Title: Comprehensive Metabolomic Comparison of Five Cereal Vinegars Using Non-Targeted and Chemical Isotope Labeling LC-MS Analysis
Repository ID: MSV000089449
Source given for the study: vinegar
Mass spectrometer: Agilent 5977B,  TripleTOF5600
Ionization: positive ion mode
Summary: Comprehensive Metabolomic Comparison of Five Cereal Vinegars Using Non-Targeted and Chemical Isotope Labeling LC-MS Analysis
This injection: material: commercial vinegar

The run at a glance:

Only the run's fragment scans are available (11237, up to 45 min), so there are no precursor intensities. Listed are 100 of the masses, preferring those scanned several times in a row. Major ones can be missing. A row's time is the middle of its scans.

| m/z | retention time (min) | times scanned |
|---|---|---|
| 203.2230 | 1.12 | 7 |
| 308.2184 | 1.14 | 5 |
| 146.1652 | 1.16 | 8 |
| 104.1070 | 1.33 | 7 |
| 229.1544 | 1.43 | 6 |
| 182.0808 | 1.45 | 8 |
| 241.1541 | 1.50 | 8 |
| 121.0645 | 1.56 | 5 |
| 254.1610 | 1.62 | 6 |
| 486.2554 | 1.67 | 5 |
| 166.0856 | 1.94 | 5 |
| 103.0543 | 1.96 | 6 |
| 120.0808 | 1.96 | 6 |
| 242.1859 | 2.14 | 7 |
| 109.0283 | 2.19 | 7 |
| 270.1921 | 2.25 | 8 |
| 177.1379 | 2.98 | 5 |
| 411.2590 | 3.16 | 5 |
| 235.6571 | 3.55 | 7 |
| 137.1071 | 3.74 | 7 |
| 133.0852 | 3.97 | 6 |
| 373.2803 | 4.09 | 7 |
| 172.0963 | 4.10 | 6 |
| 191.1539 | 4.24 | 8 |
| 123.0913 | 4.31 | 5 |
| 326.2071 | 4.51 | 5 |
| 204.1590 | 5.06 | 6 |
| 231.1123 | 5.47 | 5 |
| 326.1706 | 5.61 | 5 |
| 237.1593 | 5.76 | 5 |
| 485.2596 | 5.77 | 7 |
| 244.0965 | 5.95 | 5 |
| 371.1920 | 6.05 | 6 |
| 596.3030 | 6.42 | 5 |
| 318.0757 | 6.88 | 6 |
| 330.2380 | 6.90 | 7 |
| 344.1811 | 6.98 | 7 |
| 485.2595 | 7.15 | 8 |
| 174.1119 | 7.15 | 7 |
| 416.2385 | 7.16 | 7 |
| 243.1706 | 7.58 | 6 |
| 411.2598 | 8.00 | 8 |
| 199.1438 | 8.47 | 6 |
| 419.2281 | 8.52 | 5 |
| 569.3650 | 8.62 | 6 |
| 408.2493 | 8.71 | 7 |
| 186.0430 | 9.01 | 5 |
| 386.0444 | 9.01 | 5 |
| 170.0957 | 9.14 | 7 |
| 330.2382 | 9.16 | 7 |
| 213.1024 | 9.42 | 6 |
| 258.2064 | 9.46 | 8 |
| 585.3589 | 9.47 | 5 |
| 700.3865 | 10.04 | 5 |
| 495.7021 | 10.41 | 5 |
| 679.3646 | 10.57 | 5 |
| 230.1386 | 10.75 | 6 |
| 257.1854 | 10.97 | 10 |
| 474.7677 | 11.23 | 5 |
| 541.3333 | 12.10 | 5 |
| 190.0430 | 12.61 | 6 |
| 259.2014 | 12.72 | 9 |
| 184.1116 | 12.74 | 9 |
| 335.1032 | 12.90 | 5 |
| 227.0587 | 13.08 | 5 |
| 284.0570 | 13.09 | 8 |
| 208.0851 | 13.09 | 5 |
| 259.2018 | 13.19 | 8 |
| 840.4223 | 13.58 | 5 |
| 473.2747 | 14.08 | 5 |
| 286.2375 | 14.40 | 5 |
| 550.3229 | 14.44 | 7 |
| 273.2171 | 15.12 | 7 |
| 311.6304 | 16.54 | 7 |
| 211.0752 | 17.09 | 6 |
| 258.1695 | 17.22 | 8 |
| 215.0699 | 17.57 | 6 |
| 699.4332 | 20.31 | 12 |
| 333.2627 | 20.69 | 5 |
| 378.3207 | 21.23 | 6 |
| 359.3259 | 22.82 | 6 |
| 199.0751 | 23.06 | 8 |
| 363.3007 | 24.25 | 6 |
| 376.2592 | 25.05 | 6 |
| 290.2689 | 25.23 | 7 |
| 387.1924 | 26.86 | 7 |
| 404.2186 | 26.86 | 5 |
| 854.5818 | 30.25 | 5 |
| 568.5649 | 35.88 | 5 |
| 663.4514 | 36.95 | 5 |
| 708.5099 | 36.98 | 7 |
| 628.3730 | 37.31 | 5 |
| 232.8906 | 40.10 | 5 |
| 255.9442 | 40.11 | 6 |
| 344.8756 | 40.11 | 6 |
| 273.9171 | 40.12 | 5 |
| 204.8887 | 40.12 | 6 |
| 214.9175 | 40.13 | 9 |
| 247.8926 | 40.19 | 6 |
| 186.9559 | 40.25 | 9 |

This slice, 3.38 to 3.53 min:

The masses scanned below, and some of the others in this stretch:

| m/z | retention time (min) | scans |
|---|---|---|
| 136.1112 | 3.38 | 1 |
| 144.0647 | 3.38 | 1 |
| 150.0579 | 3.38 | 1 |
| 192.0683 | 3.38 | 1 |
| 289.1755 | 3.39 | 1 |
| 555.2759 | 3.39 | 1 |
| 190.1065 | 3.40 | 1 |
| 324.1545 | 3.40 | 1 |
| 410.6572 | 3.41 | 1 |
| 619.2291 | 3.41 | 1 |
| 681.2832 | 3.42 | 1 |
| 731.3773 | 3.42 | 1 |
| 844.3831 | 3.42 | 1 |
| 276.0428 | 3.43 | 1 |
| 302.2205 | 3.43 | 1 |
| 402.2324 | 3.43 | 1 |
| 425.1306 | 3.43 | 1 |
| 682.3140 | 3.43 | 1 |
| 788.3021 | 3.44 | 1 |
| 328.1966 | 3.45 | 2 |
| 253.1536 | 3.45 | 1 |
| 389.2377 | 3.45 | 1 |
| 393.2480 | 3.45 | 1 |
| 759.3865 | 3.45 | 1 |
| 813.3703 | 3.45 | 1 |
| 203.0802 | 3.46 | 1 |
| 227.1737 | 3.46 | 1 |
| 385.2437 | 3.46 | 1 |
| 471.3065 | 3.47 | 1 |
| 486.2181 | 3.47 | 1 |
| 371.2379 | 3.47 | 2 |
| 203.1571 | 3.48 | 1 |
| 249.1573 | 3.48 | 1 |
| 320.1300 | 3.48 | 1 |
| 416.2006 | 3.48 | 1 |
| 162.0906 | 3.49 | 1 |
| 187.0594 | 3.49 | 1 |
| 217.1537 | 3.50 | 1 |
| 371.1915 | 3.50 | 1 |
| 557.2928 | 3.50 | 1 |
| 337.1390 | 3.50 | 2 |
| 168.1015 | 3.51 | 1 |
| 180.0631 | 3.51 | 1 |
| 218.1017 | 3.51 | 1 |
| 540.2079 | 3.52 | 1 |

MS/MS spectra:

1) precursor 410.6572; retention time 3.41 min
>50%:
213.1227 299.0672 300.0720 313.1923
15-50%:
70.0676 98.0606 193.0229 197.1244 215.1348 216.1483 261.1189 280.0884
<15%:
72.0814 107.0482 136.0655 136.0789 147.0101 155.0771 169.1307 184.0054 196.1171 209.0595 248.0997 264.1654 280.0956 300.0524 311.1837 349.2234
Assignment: Low-mass fragments fit 98.0606 C5H8NO+, 72.0814 C4H10N+. Formula: undetermined. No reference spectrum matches.

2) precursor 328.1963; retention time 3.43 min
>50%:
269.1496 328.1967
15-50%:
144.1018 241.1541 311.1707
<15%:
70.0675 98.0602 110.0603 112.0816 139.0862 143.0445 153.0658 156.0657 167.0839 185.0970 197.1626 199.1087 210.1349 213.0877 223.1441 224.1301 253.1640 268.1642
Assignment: Ion C14H26N5O4+, likely [M+H]+ of C14H25N5O4; structure open.
Fragment ions:
m/z 98.0602 C5H8NO+
m/z 139.0862 C7H11N2O+
m/z 143.0445 C5H7N2O3+
m/z 144.1018 C7H14NO2+
m/z 153.0658 C7H9N2O2+
m/z 156.0657 C7H10NO3+
m/z 199.1087 C9H15N2O3+
m/z 210.1349 C9H16N5O+
m/z 213.0877 C9H13N2O4+
m/z 241.1541 C12H21N2O3+
m/z 269.1496 C13H21N2O4+
m/z 311.1707 C14H23N4O4+
m/z 328.1967 C14H26N5O4+ (precursor)

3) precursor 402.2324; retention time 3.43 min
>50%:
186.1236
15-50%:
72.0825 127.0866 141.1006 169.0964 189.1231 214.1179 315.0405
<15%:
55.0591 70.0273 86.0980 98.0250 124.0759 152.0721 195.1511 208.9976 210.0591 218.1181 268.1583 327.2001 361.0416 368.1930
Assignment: Best ion formula, uncertain: C17H32N5O6+.
Fragment ions:
m/z 124.0759 C7H10NO+
m/z 127.0866 C6H11N2O+
m/z 186.1236 C8H16N3O2+
m/z 189.1231 C8H17N2O3+
m/z 214.1179 C9H16N3O3+
m/z 218.1181 C13H16NO2+

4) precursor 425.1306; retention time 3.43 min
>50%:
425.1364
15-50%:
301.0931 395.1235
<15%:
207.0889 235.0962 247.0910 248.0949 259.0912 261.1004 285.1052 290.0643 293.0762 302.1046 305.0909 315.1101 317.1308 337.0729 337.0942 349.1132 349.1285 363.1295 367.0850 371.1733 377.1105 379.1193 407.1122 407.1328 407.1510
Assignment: Mass differences fit CH2O to 395.1235. Formula: undetermined. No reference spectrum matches.

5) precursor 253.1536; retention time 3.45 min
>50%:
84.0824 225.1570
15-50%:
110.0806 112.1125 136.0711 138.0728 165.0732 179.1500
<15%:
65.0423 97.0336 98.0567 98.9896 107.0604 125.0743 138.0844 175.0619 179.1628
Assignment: Low-mass fragments fit 112.1125 C7H14N+, 107.0604 C6H7N2+. Formula: undetermined. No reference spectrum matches.

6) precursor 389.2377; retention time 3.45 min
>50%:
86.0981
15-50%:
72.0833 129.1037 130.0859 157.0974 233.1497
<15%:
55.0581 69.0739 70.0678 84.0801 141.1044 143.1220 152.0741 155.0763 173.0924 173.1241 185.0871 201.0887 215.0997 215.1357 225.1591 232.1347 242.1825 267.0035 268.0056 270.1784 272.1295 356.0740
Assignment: Composition C17H33N4O6+; not identified further. This scan alone may not settle the call.

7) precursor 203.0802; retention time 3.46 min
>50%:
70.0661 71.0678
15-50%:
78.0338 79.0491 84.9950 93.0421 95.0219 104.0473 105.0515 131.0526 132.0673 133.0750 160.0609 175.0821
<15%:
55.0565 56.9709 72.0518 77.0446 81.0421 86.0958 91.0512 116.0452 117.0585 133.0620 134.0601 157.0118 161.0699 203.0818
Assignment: Best ion formula, uncertain: C11H11N2O2+. This scan alone may not settle the call. Much of the strong signal is not assigned to this ion.

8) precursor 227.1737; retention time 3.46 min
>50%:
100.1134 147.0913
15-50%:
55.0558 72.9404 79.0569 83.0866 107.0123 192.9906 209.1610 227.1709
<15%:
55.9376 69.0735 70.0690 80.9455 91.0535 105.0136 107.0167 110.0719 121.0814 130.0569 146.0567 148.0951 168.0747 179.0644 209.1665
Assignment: Best ion formula, uncertain: C12H23N2O2+. This spectrum alone may not be enough to confirm it.

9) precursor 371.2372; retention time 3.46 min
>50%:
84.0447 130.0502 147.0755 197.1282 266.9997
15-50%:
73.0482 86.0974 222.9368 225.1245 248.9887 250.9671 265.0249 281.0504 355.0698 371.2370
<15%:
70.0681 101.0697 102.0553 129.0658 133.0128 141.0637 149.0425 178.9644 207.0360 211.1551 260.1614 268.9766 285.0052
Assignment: Low-mass fragments fit 130.0502 C5H8NO3+, 129.0658 C5H9N2O2+, 102.0553 C4H8NO2+, 86.0974 C5H12N+, 84.0447 C4H6NO+. Formula: undetermined. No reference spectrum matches.

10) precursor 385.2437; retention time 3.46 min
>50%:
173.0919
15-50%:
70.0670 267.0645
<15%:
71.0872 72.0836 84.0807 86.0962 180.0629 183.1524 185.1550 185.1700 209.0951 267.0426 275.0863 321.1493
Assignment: Best ion formula, uncertain: C18H33N4O5+. This spectrum alone may not be enough to confirm it.
Fragment ions:
m/z 84.0807 C5H10N+
m/z 86.0962 C5H12N+
m/z 173.0919 C7H13N2O3+
m/z 180.0629 C4H10N3O5+
m/z 185.1550 C11H21O2+

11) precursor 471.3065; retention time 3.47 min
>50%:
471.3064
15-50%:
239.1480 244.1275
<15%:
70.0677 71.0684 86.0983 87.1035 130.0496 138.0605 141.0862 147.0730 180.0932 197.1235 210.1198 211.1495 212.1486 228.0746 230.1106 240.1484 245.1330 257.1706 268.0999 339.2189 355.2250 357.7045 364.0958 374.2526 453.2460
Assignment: Low-mass fragments fit 130.0496 C5H8NO3+. Formula: undetermined. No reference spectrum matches.

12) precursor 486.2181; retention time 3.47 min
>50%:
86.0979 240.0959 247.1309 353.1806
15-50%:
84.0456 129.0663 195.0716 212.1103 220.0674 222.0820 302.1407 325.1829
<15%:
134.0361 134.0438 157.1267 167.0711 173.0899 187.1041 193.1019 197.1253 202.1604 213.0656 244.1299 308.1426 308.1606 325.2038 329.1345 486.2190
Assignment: Ion C20H32N5O9+, likely [M+H]+ of C20H31N5O9; structure open. Class: Polypeptides.
Possible structures for C20H31N5O9 [M+H]+ (probability):
0.14 CCC(C)C(NC(=O)C(CCC(N)=O)NC(=O)C1CCC(=O)N1)C(=O)NC(CC(=O)O)C(=O)O (in silico)
0.86 none of these
Fragment ions:
m/z 84.0456 C4H6NO+
m/z 129.0663 C5H9N2O2+
m/z 134.0361 C6H4N3O+
m/z 167.0711 C9H11O3+
m/z 193.1019 C15H13+
m/z 195.0716 C4H11N4O5+
m/z 197.1253 C5H17N4O4+
m/z 202.1604 C14H20N+
m/z 213.0656 C12H9N2O2+
m/z 220.0674 C5H10N5O5+
m/z 244.1299 C10H18N3O4+
m/z 247.1309 C10H19N2O5+
m/z 302.1407 C17H20NO4+
m/z 308.1606 C15H22N3O4+
m/z 325.2038 C19H25N4O+
m/z 329.1345 C14H21N2O7+
m/z 486.2190 C20H32N5O9+ (precursor)

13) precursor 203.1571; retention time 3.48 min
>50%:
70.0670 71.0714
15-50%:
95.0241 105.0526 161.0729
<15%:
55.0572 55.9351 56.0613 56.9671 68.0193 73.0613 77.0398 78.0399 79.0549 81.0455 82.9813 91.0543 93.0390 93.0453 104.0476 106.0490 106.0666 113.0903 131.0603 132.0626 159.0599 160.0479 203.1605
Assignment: Low-mass fragments fit 77.0398 C6H5+. Formula: undetermined. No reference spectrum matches.

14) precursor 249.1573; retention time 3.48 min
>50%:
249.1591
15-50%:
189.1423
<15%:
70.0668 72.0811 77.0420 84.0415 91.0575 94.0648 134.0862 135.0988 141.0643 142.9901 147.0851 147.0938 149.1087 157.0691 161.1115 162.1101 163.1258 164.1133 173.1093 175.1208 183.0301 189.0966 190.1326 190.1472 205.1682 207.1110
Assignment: Mass differences fit C3H6 to 207.1110, CO2 to 205.1682. Low-mass fragments fit 94.0648 C6H8N+. Formula: undetermined. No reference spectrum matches.

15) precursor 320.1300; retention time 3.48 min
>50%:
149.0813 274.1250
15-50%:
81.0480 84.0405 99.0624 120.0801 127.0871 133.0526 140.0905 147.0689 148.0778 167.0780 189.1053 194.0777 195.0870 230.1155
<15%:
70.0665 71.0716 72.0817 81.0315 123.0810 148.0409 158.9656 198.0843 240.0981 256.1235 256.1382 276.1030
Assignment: Mass differences fit CH2O2 to 274.1250. Low-mass fragments fit 123.0810 C8H11O+, 72.0817 C4H10N+. Formula: undetermined. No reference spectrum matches.

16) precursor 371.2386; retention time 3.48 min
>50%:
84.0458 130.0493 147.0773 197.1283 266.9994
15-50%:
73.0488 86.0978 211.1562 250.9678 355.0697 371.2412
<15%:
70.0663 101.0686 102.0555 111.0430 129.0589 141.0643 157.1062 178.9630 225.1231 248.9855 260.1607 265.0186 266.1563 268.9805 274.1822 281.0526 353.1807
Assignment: Low-mass fragments fit 102.0555 C4H8NO2+, 70.0663 C4H8N+. Formula: undetermined. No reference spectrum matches.

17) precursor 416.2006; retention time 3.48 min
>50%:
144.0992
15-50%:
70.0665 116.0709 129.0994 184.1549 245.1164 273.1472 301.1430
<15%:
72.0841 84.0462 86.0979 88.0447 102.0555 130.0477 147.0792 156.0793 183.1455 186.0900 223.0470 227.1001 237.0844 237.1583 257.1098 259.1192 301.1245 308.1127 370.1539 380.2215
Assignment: Low-mass fragments fit 116.0709 C5H10NO2+, 102.0555 C4H8NO2+. Formula: undetermined. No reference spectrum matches.

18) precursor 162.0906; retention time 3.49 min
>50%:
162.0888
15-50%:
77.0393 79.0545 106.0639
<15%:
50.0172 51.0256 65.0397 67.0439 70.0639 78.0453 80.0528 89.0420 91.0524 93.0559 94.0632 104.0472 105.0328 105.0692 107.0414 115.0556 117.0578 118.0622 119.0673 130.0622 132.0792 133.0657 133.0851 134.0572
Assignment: Low-mass fragments fit 79.0545 C6H7+, 77.0393 C6H5+, 65.0397 C5H5+. Formula: undetermined. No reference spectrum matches.

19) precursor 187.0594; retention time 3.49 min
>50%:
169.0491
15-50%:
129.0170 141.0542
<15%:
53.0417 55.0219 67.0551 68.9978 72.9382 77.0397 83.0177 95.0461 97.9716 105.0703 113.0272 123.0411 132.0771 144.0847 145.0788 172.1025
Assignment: Best ion formula, uncertain: C8H11O5+. This spectrum alone may not be enough to confirm it.
Possible structures for C8H10O5 [M+H]+ (probability):
0.22 Endothall, O=C(O)C1C2CCC(O2)C1C(=O)O
0.03 2-hydroxy-3-(2-methylidenecyclopropyl)butanedioic acid, C=C1CC1C(C(=O)O)C(O)C(=O)O
0.75 none of these
Fragment ions:
m/z 67.0551 C5H7+
m/z 141.0542 C7H9O3+
m/z 169.0491 C8H9O4+

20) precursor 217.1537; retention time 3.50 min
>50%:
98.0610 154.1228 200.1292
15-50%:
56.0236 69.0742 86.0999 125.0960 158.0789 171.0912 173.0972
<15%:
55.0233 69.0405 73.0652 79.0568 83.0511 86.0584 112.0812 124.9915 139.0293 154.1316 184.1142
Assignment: Composition C10H21N2O3+; not identified further.
Fragment ions:
m/z 73.0652 C4H9O+
m/z 98.0610 C5H8NO+
m/z 125.0960 C8H13O+
m/z 154.1228 C9H16NO+
m/z 200.1292 C10H18NO3+

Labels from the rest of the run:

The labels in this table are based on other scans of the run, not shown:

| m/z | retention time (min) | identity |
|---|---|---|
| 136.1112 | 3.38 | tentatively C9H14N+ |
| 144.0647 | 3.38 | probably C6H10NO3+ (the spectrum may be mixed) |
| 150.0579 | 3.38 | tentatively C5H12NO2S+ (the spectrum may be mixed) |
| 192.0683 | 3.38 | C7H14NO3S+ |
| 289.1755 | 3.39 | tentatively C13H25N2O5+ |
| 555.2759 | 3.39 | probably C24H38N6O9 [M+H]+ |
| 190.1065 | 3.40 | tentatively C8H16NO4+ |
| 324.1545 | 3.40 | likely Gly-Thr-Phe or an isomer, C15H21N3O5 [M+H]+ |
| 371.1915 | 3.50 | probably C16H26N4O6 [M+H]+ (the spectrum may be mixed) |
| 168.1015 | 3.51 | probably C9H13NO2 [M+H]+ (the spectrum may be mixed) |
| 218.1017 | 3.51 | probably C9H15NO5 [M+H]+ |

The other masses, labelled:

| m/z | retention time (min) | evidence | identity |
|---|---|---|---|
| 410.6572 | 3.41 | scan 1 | unlabelled |
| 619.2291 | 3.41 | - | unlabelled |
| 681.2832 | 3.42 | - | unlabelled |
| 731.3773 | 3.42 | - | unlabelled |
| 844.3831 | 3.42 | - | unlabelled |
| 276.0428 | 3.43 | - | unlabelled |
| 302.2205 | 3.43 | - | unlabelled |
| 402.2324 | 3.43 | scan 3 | tentatively C17H32N5O6+ |
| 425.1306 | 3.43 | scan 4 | unlabelled |
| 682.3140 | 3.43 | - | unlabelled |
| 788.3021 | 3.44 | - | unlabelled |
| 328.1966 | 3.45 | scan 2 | probably C14H25N5O4 [M+H]+ |
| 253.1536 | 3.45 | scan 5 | unlabelled |
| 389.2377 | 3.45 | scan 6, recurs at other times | probably C17H33N4O6+ (perhaps background, or a peak's tail) |
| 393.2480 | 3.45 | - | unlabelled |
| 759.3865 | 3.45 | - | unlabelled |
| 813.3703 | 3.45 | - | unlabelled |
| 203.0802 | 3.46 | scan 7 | tentatively C11H11N2O2+ (the spectrum may be mixed) |
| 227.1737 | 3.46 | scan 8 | tentatively C12H23N2O2+ |
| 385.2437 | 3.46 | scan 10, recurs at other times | tentatively C18H33N4O5+ (perhaps background, or a peak's tail) |
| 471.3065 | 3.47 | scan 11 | unlabelled |
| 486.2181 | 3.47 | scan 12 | probably C20H31N5O9 [M+H]+ |
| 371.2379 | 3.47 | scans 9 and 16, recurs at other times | unlabelled (perhaps background, or a peak's tail) |
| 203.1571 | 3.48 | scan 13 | unlabelled |
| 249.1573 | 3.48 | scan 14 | unlabelled |
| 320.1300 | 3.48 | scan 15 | unlabelled |
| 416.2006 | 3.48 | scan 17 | unlabelled |
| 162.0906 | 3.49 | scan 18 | unlabelled |
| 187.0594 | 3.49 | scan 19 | tentatively C8H11O5+ |
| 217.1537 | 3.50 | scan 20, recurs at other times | C10H21N2O3+ (perhaps background, or a peak's tail) |
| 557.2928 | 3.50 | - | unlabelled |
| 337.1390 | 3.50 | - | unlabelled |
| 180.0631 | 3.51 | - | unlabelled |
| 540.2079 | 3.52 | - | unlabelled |